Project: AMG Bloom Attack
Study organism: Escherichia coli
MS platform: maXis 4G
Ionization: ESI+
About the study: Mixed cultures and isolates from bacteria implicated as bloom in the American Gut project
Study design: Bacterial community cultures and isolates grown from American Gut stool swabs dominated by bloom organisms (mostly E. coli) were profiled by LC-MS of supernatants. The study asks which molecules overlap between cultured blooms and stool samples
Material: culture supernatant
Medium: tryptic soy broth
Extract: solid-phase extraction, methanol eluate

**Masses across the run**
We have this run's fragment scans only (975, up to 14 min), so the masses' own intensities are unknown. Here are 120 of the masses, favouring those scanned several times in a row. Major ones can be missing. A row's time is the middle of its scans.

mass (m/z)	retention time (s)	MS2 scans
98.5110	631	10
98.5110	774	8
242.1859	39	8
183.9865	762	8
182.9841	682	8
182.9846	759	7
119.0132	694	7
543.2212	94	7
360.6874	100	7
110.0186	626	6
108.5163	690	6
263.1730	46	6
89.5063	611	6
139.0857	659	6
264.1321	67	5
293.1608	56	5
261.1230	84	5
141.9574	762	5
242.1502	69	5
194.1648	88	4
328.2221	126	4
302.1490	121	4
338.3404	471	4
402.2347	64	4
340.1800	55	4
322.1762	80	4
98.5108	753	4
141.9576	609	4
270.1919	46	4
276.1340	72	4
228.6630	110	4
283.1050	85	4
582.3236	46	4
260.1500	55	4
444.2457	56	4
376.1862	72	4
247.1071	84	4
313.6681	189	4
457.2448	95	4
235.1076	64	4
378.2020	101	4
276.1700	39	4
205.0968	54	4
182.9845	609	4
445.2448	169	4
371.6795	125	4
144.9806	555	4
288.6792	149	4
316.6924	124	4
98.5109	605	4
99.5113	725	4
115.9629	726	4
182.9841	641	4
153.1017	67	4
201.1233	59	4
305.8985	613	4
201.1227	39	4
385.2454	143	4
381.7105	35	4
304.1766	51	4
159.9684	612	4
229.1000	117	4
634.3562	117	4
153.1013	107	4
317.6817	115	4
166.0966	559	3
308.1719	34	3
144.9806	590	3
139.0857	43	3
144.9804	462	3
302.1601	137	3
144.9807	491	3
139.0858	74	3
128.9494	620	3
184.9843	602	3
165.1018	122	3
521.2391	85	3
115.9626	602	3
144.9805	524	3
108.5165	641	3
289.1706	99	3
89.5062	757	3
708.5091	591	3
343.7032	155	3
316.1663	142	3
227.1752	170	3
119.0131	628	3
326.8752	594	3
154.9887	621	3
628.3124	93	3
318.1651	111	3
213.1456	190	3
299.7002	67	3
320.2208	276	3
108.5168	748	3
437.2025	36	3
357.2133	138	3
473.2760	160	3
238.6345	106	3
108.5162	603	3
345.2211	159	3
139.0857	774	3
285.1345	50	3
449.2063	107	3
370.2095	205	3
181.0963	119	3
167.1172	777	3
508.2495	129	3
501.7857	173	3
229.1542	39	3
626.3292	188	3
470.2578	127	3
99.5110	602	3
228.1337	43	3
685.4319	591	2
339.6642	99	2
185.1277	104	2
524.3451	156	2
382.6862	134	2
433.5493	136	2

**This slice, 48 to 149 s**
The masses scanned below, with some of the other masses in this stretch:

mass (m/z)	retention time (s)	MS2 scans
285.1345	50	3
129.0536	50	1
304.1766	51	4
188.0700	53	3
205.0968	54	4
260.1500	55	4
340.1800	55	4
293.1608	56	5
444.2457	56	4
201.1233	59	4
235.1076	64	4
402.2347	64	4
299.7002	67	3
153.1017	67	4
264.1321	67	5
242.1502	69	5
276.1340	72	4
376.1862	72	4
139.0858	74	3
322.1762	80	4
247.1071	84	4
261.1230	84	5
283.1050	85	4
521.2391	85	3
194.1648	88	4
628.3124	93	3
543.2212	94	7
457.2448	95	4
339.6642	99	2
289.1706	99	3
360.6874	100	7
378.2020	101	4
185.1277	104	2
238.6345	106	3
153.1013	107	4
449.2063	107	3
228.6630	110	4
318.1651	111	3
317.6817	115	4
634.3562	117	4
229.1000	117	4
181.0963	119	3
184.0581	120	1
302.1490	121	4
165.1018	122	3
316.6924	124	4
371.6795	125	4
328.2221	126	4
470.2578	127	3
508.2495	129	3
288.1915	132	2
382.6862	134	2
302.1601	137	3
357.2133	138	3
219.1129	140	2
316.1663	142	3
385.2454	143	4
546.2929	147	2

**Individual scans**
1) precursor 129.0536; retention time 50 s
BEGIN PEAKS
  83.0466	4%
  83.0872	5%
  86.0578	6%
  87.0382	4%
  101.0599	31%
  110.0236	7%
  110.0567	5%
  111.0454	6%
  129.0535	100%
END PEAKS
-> The ion is C6H9O3+. This scan alone may not settle the call. (p = 0.91).
Candidates for C6H8O3 [M+H]+, with the chance of each:
5-hydroxy-6-methyl-4H-pyran-3-one, CC1=C(O)CC(=O)CO1: 0.05
3-ethyl-1,4-dioxin-2-one, CCC1OC=COC1=O: 0.04
3-methyl-5-methylidene-1,4-dioxan-2-one, C=C1COC(=O)C(C)O1: 0.03
Furaneol, CC1=C(O)C(=O)C(C)O1: 0.03
Sotolon, CC1=C(O)C(=O)OC1C: 0.03
none of these: 0.82
Peak assignments:
101.0599: C5H9O2+ (CO lost)
111.0454: C6H7O2+ (H2O lost)
129.0535: C6H9O3+ precursor

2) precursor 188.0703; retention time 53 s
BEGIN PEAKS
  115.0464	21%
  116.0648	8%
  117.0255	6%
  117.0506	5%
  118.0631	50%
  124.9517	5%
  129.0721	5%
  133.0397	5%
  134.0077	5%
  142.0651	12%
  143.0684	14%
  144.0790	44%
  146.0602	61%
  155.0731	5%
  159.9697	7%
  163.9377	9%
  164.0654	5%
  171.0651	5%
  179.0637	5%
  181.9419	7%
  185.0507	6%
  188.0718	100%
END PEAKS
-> The ion is C11H10NO2+.

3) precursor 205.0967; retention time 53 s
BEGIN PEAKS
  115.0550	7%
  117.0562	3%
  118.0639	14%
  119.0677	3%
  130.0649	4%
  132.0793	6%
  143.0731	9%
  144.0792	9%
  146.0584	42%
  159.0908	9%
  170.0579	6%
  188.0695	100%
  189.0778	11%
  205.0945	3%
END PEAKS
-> Putatively Tryptophan (C11H12N2O2, [M+H]+): NC(Cc1c[nH]c2ccccc12)C(=O)O Could also be O=C(O)CNCc1c[nH]c2ccccc12. Belongs to Indoles and derivatives.
Peak assignments:
115.0550: C9H7+ (C2H6N2O2 lost)
118.0639: C8H8N+ (C3H5NO2 lost)
130.0649: C9H8N+ (C2H5NO2 lost)
132.0793: C9H10N+ (C2H3NO2 lost)
144.0792: C10H10N+ (CH3NO2 lost)
146.0584: C9H8NO+ (C2H5NO lost)
159.0908: C10H11N2+ (CH2O2 lost)
170.0579: C11H8NO+ (H2O + NH3 lost)
188.0695: C11H10NO2+ (NH3 lost)
205.0945: C11H13N2O2+ precursor

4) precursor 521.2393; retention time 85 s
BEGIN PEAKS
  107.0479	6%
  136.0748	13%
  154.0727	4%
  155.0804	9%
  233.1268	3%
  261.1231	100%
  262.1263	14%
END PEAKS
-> The ion is C28H33N4O6+. (p = 1.00). Class: Carboxylic acids and derivatives.
Peak assignments:
107.0479: C7H7O+
136.0748: C8H10NO+
155.0804: C7H11N2O2+
261.1231: C14H17N2O3+

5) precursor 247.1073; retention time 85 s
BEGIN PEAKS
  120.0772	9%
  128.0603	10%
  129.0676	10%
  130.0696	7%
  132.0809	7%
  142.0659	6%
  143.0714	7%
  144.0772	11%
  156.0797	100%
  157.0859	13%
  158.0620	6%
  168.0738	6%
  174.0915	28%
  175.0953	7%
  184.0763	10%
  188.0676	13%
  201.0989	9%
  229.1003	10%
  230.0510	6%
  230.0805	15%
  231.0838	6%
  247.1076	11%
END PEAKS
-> C13H15N2O3+; most likely C13H14N2O3 as [M+H]+. No structure assigned. (p = 0.90).
Candidates for C13H14N2O3 [M+H]+, with the chance of each:
O=C(O)C1Cc2c([nH]c3ccccc23)C(CO)N1: 0.43
2-amino-5-(1H-indol-3-yl)-4-oxopentanoic acid, NC(CC(=O)Cc1c[nH]c2ccccc12)C(=O)O: 0.04
none of these: 0.53
Peak assignments:
132.0809: C9H10N+
142.0659: C10H8N+
143.0714: C7H11O3+
156.0797: C11H10N+ (C2H5NO3 lost)
174.0915: C11H12NO+ (C2H3NO2 lost)
184.0763: C12H10NO+ (CH5NO2 lost)
230.0805: C13H12NO3+ (NH3 lost)
247.1076: C13H15N2O3+ precursor

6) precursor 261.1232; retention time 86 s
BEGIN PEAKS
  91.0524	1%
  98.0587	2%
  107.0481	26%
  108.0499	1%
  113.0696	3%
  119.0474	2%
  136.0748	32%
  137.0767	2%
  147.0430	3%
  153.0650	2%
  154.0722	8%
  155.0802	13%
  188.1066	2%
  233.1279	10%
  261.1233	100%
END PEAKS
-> [M+H]+ of cyclo(tyrosyl-prolyl) (C14H16N2O3); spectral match. O=C1C(Cc2ccc(O)cc2)N=C(O)C2CCCN12. Belongs to Organic acids and derivatives / Carboxylic acids and derivatives.
Peak assignments:
91.0524: C7H7+ benzyl/tropylium
98.0587: C5H8NO+
107.0481: C7H7O+ hydroxybenzyl
113.0696: C5H9N2O+
119.0474: C8H7O+
136.0748: C8H10NO+ tyrosine immonium
147.0430: C9H7O2+
153.0650: C7H9N2O2+ (piece *C1N=C(O)C2CCCN2C1=O)
155.0802: C7H11N2O2+ (piece *C1N=C(O)C2CCCN2C1=O)
188.1066: C12H14NO+ (C2H3NO2 lost)
233.1279: C13H17N2O2+ (CO lost)
261.1233: C14H17N2O3+ precursor

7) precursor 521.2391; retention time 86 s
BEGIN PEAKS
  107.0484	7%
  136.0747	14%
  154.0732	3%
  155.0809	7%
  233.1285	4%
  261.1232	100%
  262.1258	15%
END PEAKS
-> Appears at about the same time as scan 6, and the two masses fit one molecule, C14H16N2O3, as [M+H]+ there and [2M+H]+ here. That would make the ion C28H33N4O6+.
Peak assignments:
107.0484: C7H7O+
136.0747: C8H10NO+
155.0809: C7H11N2O2+
261.1232: C14H17N2O3+

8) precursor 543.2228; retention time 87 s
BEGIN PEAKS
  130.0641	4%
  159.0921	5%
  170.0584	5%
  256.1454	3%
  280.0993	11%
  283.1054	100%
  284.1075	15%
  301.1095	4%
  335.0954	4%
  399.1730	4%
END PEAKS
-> The ion is C28H32N4NaO6+. (p = 0.98). Class: Carboxylic acids and derivatives.
Peak assignments:
159.0921: C10H11N2+

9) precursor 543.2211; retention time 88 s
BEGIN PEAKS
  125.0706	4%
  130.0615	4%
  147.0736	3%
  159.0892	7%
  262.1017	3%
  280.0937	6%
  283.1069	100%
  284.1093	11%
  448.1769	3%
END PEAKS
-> The ion is C28H32N4NaO6+. This ion alone may not settle the call. (p = 0.95).
Peak assignments:
159.0892: C8H12N2Na+

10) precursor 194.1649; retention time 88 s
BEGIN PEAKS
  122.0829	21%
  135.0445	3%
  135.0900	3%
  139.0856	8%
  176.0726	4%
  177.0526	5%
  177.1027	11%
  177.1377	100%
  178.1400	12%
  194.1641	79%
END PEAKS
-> C11H20N3+; most likely C11H19N3 as [M+H]+. No structure assigned. (p = 0.90).
Peak assignments:
177.1377: C11H17N2+ (NH3 lost)
194.1641: C11H20N3+ precursor

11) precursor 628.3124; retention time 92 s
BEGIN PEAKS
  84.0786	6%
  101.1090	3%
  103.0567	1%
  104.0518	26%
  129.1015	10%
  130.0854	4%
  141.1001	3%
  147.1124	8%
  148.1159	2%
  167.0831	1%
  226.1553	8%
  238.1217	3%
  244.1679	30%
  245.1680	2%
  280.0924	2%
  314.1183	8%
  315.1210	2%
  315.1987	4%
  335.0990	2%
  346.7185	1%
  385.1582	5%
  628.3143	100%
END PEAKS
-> C27H46N7O8S+; most likely C27H45N7O8S as [M+H]+. No structure assigned. (p = 0.94). Class: Polypeptides.
Candidates for C27H45N7O8S [M+H]+, with the chance of each:
CSCCC(NC(=O)C(C)NC(=O)C1CCC(=O)N1)C(=O)NC(C)C(=O)N1CCCC1C(=O)NC(CCCCN)C(=O)O (in silico): 0.20
none of these: 0.80
Peak assignments:
103.0567: C5H11S+
104.0518: C4H10NS+
129.1015: C6H13N2O+
130.0854: C6H12NO2+
147.1124: C6H15N2O2+
226.1553: C11H20N3O2+
244.1679: C16H22NO+
245.1680: C12H25N2OS+
385.1582: C17H25N2O8+
628.3143: C27H46N7O8S+ precursor

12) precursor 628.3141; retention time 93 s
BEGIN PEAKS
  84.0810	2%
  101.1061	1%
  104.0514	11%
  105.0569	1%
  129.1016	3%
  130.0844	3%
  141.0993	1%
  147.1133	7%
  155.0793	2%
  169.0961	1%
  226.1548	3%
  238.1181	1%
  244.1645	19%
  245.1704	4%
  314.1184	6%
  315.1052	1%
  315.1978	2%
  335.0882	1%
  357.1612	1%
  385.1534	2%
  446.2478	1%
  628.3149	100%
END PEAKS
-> C27H46N7O8S+; most likely C27H45N7O8S as [M+H]+. No structure assigned. (p = 0.96). Class: Polypeptides.
Candidates for C27H45N7O8S [M+H]+, with the chance of each:
CSCCC(NC(=O)C(C)NC(=O)C1CCC(=O)N1)C(=O)NC(C)C(=O)N1CCCC1C(=O)NC(CCCCN)C(=O)O (in silico): 0.20
none of these: 0.80
Peak assignments:
84.0810: C5H10N+
104.0514: C4H10NS+
129.1016: C6H13N2O+
147.1133: C6H15N2O2+
226.1548: C11H20N3O2+
238.1181: C11H16N3O3+
244.1645: C11H22N3O3+
385.1534: C16H25N4O5S+
628.3149: C27H46N7O8S+ precursor

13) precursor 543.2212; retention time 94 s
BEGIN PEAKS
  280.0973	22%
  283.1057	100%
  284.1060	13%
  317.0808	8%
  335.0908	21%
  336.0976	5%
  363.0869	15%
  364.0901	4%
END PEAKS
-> The ion is C28H32N4NaO6+. (p = 0.98). Class: Carboxylic acids and derivatives.
Peak assignments:
280.0973: C17H14NO3+
363.0869: C21H15O6+

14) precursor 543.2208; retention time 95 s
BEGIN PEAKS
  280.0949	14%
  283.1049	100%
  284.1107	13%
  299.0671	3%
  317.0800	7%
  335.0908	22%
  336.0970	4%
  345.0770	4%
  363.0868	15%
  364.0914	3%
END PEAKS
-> The ion is C28H32N4NaO6+. (p = 0.98) Class: Carboxylic acids and derivatives.

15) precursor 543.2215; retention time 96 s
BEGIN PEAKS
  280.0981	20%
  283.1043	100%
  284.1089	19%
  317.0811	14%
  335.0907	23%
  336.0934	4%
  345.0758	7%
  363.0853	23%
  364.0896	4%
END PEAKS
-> The ion is C28H32N4NaO6+. (p = 0.98). Class: Carboxylic acids and derivatives.
Peak assignments:
280.0981: C17H14NO3+
317.0811: C20H13O4+

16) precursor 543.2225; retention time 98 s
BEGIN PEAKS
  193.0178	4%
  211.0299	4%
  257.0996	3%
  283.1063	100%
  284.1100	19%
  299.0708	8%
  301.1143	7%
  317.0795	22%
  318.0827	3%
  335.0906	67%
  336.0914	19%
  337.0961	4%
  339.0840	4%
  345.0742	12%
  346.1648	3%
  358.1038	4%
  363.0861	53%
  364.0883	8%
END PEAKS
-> The ion is C28H32N4NaO6+. (p = 0.98). Class: Carboxylic acids and derivatives.
Peak assignments:
299.0708: C20H11O3+

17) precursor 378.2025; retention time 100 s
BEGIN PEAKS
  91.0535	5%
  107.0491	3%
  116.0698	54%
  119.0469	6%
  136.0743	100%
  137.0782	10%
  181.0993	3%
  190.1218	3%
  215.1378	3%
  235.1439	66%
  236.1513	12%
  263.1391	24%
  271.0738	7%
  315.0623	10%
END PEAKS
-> C19H28N3O5+; most likely C19H27N3O5 as [M+H]+. No structure assigned. (p = 0.95). Class: Carboxylic acids and derivatives.
Candidates for C19H27N3O5 [M+H]+, with the chance of each:
Tyr-Val-Pro, CC(C)C(NC(=O)C(N)Cc1ccc(O)cc1)C(=O)N1CCCC1C(=O)O: 0.14
Val-Tyr-Pro, CC(C)C(N)C(=O)NC(Cc1ccc(O)cc1)C(=O)N1CCCC1C(=O)O: 0.07
none of these: 0.79
Peak assignments:
91.0535: C7H7+
116.0698: C5H10NO2+
136.0743: C8H10NO+
235.1439: C13H19N2O2+
263.1391: C14H19N2O3+

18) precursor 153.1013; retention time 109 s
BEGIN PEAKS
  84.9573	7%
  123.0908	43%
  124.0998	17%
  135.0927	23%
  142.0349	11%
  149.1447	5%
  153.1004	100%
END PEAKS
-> Ion formula probably C8H13N2O+. (p = 0.80).
Peak assignments:
123.0908: C7H11N2+ (CH2O lost)
135.0927: C8H11N2+ (H2O lost)
153.1004: C8H13N2O+ precursor

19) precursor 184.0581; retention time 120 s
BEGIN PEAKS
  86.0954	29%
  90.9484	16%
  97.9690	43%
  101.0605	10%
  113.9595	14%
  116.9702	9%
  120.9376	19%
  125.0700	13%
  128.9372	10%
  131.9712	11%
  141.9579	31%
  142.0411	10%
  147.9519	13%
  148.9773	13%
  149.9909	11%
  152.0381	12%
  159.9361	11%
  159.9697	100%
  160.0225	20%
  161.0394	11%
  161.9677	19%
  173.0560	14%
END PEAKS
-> Formula: undetermined. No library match.

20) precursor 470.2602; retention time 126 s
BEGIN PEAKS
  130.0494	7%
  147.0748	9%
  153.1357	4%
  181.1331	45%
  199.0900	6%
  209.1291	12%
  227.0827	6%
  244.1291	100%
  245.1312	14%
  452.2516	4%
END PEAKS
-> The ion is C21H36N5O7+. This ion alone may not settle the call. (p = 0.91).
Peak assignments:
130.0494: C5H8NO3+
181.1331: C10H17N2O+
209.1291: C11H17N2O2+
244.1291: C10H18N3O4+
452.2516: C21H34N5O6+ (H2O lost)

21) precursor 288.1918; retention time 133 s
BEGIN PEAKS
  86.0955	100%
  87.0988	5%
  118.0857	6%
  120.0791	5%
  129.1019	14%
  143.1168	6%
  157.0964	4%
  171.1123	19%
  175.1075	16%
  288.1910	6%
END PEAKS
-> C13H26N3O4+; most likely C13H25N3O4 as [M+H]+. No structure assigned. (p = 0.99). Class: Polypeptides.
Candidates for C13H25N3O4 [M+H]+, with the chance of each:
Leu-Gly-Val, CC(C)CC(N)C(=O)NCC(=O)NC(C(=O)O)C(C)C: 0.28
Ile-Gly-Val, CCC(C)C(N)C(=O)NCC(=O)NC(C(=O)O)C(C)C: 0.17
none of these: 0.55
Peak assignments:
86.0955: C5H12N+
118.0857: C5H12NO2+
120.0791: C8H10N+
129.1019: C6H13N2O+
143.1168: C7H15N2O+
171.1123: C8H15N2O2+
175.1075: C7H15N2O3+
288.1910: C13H26N3O4+ precursor

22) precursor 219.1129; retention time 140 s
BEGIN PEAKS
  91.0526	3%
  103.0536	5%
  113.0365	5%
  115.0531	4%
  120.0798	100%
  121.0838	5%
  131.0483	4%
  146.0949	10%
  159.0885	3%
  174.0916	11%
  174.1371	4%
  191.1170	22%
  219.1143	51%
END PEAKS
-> The ion is C12H15N2O2+. (p = 1.00). Class: Carboxylic acids and derivatives.
Candidates for C12H14N2O2 [M+H]+, with the chance of each:
Cyclo(L-Phe-Ala), CC1NC(=O)C(Cc2ccccc2)NC1=O: 0.46
none of these: 0.54
Peak assignments:
103.0536: C8H7+
120.0798: C8H10N+ (C4H5NO2 lost)
131.0483: C9H7O+ (C3H8N2O lost)
146.0949: C10H12N+ (C2H3NO2 lost)
174.0916: C11H12NO+ (CH3NO lost)
191.1170: C11H15N2O+ (CO lost)
219.1143: C12H15N2O2+ precursor

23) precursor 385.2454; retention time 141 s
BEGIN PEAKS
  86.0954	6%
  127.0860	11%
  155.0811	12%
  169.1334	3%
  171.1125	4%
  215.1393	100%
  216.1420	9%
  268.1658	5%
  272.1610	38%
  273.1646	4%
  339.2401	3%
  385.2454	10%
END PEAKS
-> C18H33N4O5+; most likely C18H32N4O5 as [M+H]+. No structure assigned. (p = 0.99). Class: Polypeptides.
Candidates for C18H32N4O5 [M+H]+, with the chance of each:
CCC(C)C(N)C(=O)NCC(=O)N1CCCC1C(=O)NC(C(=O)O)C(C)C (in silico): 0.11
CC(C)CC(N)C(=O)NCC(=O)N1CCCC1C(=O)NC(C(=O)O)C(C)C (in silico): 0.11
none of these: 0.78
Peak assignments:
86.0954: C5H12N+
127.0860: C6H11N2O+
155.0811: C7H11N2O2+
215.1393: C10H19N2O3+
268.1658: C13H22N3O3+
385.2454: C18H33N4O5+ precursor

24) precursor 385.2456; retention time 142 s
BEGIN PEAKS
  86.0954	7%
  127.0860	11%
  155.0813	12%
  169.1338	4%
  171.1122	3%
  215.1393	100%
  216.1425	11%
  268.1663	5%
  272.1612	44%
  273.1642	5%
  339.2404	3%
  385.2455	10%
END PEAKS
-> C18H33N4O5+; most likely C18H32N4O5 as [M+H]+. No structure assigned. (p = 0.99). Class: Polypeptides.
Candidates for C18H32N4O5 [M+H]+, with the chance of each:
CCC(C)C(N)C(=O)NCC(=O)N1CCCC1C(=O)NC(C(=O)O)C(C)C (in silico): 0.11
CC(C)CC(N)C(=O)NCC(=O)N1CCCC1C(=O)NC(C(=O)O)C(C)C (in silico): 0.11
none of these: 0.78
Peak assignments:
86.0954: C5H12N+
127.0860: C6H11N2O+
155.0813: C7H11N2O2+
215.1393: C10H19N2O3+
268.1663: C13H22N3O3+
385.2455: C18H33N4O5+ precursor

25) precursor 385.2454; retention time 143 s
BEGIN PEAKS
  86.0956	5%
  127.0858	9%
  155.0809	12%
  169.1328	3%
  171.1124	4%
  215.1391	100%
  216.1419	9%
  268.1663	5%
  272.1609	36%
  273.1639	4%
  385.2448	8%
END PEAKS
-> C18H33N4O5+; most likely C18H32N4O5 as [M+H]+. No structure assigned. (p = 0.99). Class: Polypeptides.
Candidates for C18H32N4O5 [M+H]+, with the chance of each:
CCC(C)C(N)C(=O)NCC(=O)N1CCCC1C(=O)NC(C(=O)O)C(C)C (in silico): 0.11
CC(C)CC(N)C(=O)NCC(=O)N1CCCC1C(=O)NC(C(=O)O)C(C)C (in silico): 0.11
none of these: 0.78
Peak assignments:
86.0956: C5H12N+
127.0858: C6H11N2O+
155.0809: C7H11N2O2+
215.1391: C10H19N2O3+
268.1663: C13H22N3O3+
272.1609: C12H22N3O4+
385.2448: C18H33N4O5+ precursor

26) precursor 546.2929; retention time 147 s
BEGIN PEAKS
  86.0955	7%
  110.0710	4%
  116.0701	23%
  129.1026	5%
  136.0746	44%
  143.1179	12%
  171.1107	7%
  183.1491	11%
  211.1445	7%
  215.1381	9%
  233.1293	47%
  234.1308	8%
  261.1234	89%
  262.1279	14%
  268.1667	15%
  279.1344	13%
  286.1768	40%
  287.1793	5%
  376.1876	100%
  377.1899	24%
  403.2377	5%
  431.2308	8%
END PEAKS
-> C27H40N5O7+; most likely C27H39N5O7 as [M+H]+. No structure assigned. (p = 0.98). Class: Polypeptides.
Candidates for C27H39N5O7 [M+H]+, with the chance of each:
CC(N)C(=O)NC(C(=O)N1CCCC1C(=O)NC(Cc1ccc(O)cc1)C(=O)N1CCCC1C(=O)O)C(C)C: 0.09
CCC(C)C(NC(=O)CN)C(=O)N1CCCC1C(=O)NC(Cc1ccc(O)cc1)C(=O)N1CCCC1C(=O)O (in silico): 0.03
none of these: 0.88
Peak assignments:
86.0955: C5H12N+
110.0710: C5H8N3+
116.0701: C5H10NO2+
129.1026: C6H13N2O+
136.0746: C8H10NO+
143.1179: C7H15N2O+
183.1491: C10H19N2O+
211.1445: C11H19N2O2+
215.1381: C10H19N2O3+
233.1293: C13H17N2O2+
261.1234: C14H17N2O3+
403.2377: C26H31N2O2+

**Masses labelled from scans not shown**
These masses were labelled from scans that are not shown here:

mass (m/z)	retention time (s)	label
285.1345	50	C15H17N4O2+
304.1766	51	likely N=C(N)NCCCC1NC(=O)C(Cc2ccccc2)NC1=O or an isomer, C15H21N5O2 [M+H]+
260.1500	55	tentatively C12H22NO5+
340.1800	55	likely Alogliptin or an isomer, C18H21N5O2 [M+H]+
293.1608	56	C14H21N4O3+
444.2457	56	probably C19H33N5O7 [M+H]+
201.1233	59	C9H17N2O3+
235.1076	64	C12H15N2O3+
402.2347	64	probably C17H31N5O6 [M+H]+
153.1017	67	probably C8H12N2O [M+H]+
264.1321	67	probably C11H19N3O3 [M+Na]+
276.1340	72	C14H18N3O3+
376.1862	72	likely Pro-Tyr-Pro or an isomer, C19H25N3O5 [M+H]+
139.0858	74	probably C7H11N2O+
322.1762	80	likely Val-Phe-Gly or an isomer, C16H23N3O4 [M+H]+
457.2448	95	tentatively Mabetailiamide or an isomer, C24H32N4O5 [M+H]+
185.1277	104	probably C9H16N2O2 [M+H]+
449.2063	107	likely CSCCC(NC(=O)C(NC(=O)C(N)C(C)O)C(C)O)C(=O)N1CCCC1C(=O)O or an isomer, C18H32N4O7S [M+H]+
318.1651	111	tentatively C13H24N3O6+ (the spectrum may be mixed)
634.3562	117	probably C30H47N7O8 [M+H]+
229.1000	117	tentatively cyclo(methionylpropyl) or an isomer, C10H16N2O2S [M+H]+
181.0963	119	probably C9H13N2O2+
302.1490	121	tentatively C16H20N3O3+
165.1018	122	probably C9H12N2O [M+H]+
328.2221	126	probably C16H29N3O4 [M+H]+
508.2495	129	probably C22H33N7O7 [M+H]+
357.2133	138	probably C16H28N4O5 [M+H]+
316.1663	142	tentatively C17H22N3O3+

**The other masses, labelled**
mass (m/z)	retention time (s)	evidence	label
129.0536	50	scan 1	probably C6H9O3+
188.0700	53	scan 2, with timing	probably [M+H-NH3]+ of the molecule that gives 205.0968 (putatively Tryptophan or an isomer)
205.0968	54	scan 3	putatively Tryptophan or an isomer, C11H12N2O2 [M+H]+
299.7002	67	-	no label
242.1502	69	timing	probably [M+H]+ of the molecule that gives 264.1321 (C11H19N3O3)
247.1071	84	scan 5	probably C13H14N2O3 [M+H]+
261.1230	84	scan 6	putatively cyclo(tyrosyl-prolyl), C14H16N2O3 [M+H]+
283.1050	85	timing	probably [M+Na]+ of the molecule that gives 261.1230 (putatively cyclo(tyrosyl-prolyl))
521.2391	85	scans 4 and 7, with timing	probably [2M+H]+ of the molecule that gives 261.1230 (putatively cyclo(tyrosyl-prolyl))
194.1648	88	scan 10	probably C11H19N3 [M+H]+
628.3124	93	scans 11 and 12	probably C27H45N7O8S [M+H]+
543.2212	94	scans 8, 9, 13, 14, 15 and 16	C28H32N4NaO6+
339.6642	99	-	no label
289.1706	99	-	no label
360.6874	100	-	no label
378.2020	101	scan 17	probably C19H27N3O5 [M+H]+
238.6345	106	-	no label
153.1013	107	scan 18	tentatively C8H13N2O+
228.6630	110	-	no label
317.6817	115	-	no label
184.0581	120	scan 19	no label
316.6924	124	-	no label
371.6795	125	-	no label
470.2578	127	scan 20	probably C21H36N5O7+
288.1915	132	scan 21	probably C13H25N3O4 [M+H]+
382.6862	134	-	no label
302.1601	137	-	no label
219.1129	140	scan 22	C12H15N2O2+
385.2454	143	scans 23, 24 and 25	probably C18H32N4O5 [M+H]+
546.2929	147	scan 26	probably C27H39N5O7 [M+H]+

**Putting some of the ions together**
- At 54 s, 2 masses probably come from one molecule, putatively Tryptophan or an isomer (C11H12N2O2): 205.0968 [M+H]+ and 188.0700 [M+H-NH3]+.
- At 67 s, 2 masses probably come from one molecule, C11H19N3O3: 264.1321 [M+Na]+ and 242.1502 [M+H]+.
- At 84 s, 3 masses probably come from one molecule, putatively cyclo(tyrosyl-prolyl) (C14H16N2O3): 261.1230 [M+H]+, 283.1050 [M+Na]+ and 521.2391 [2M+H]+.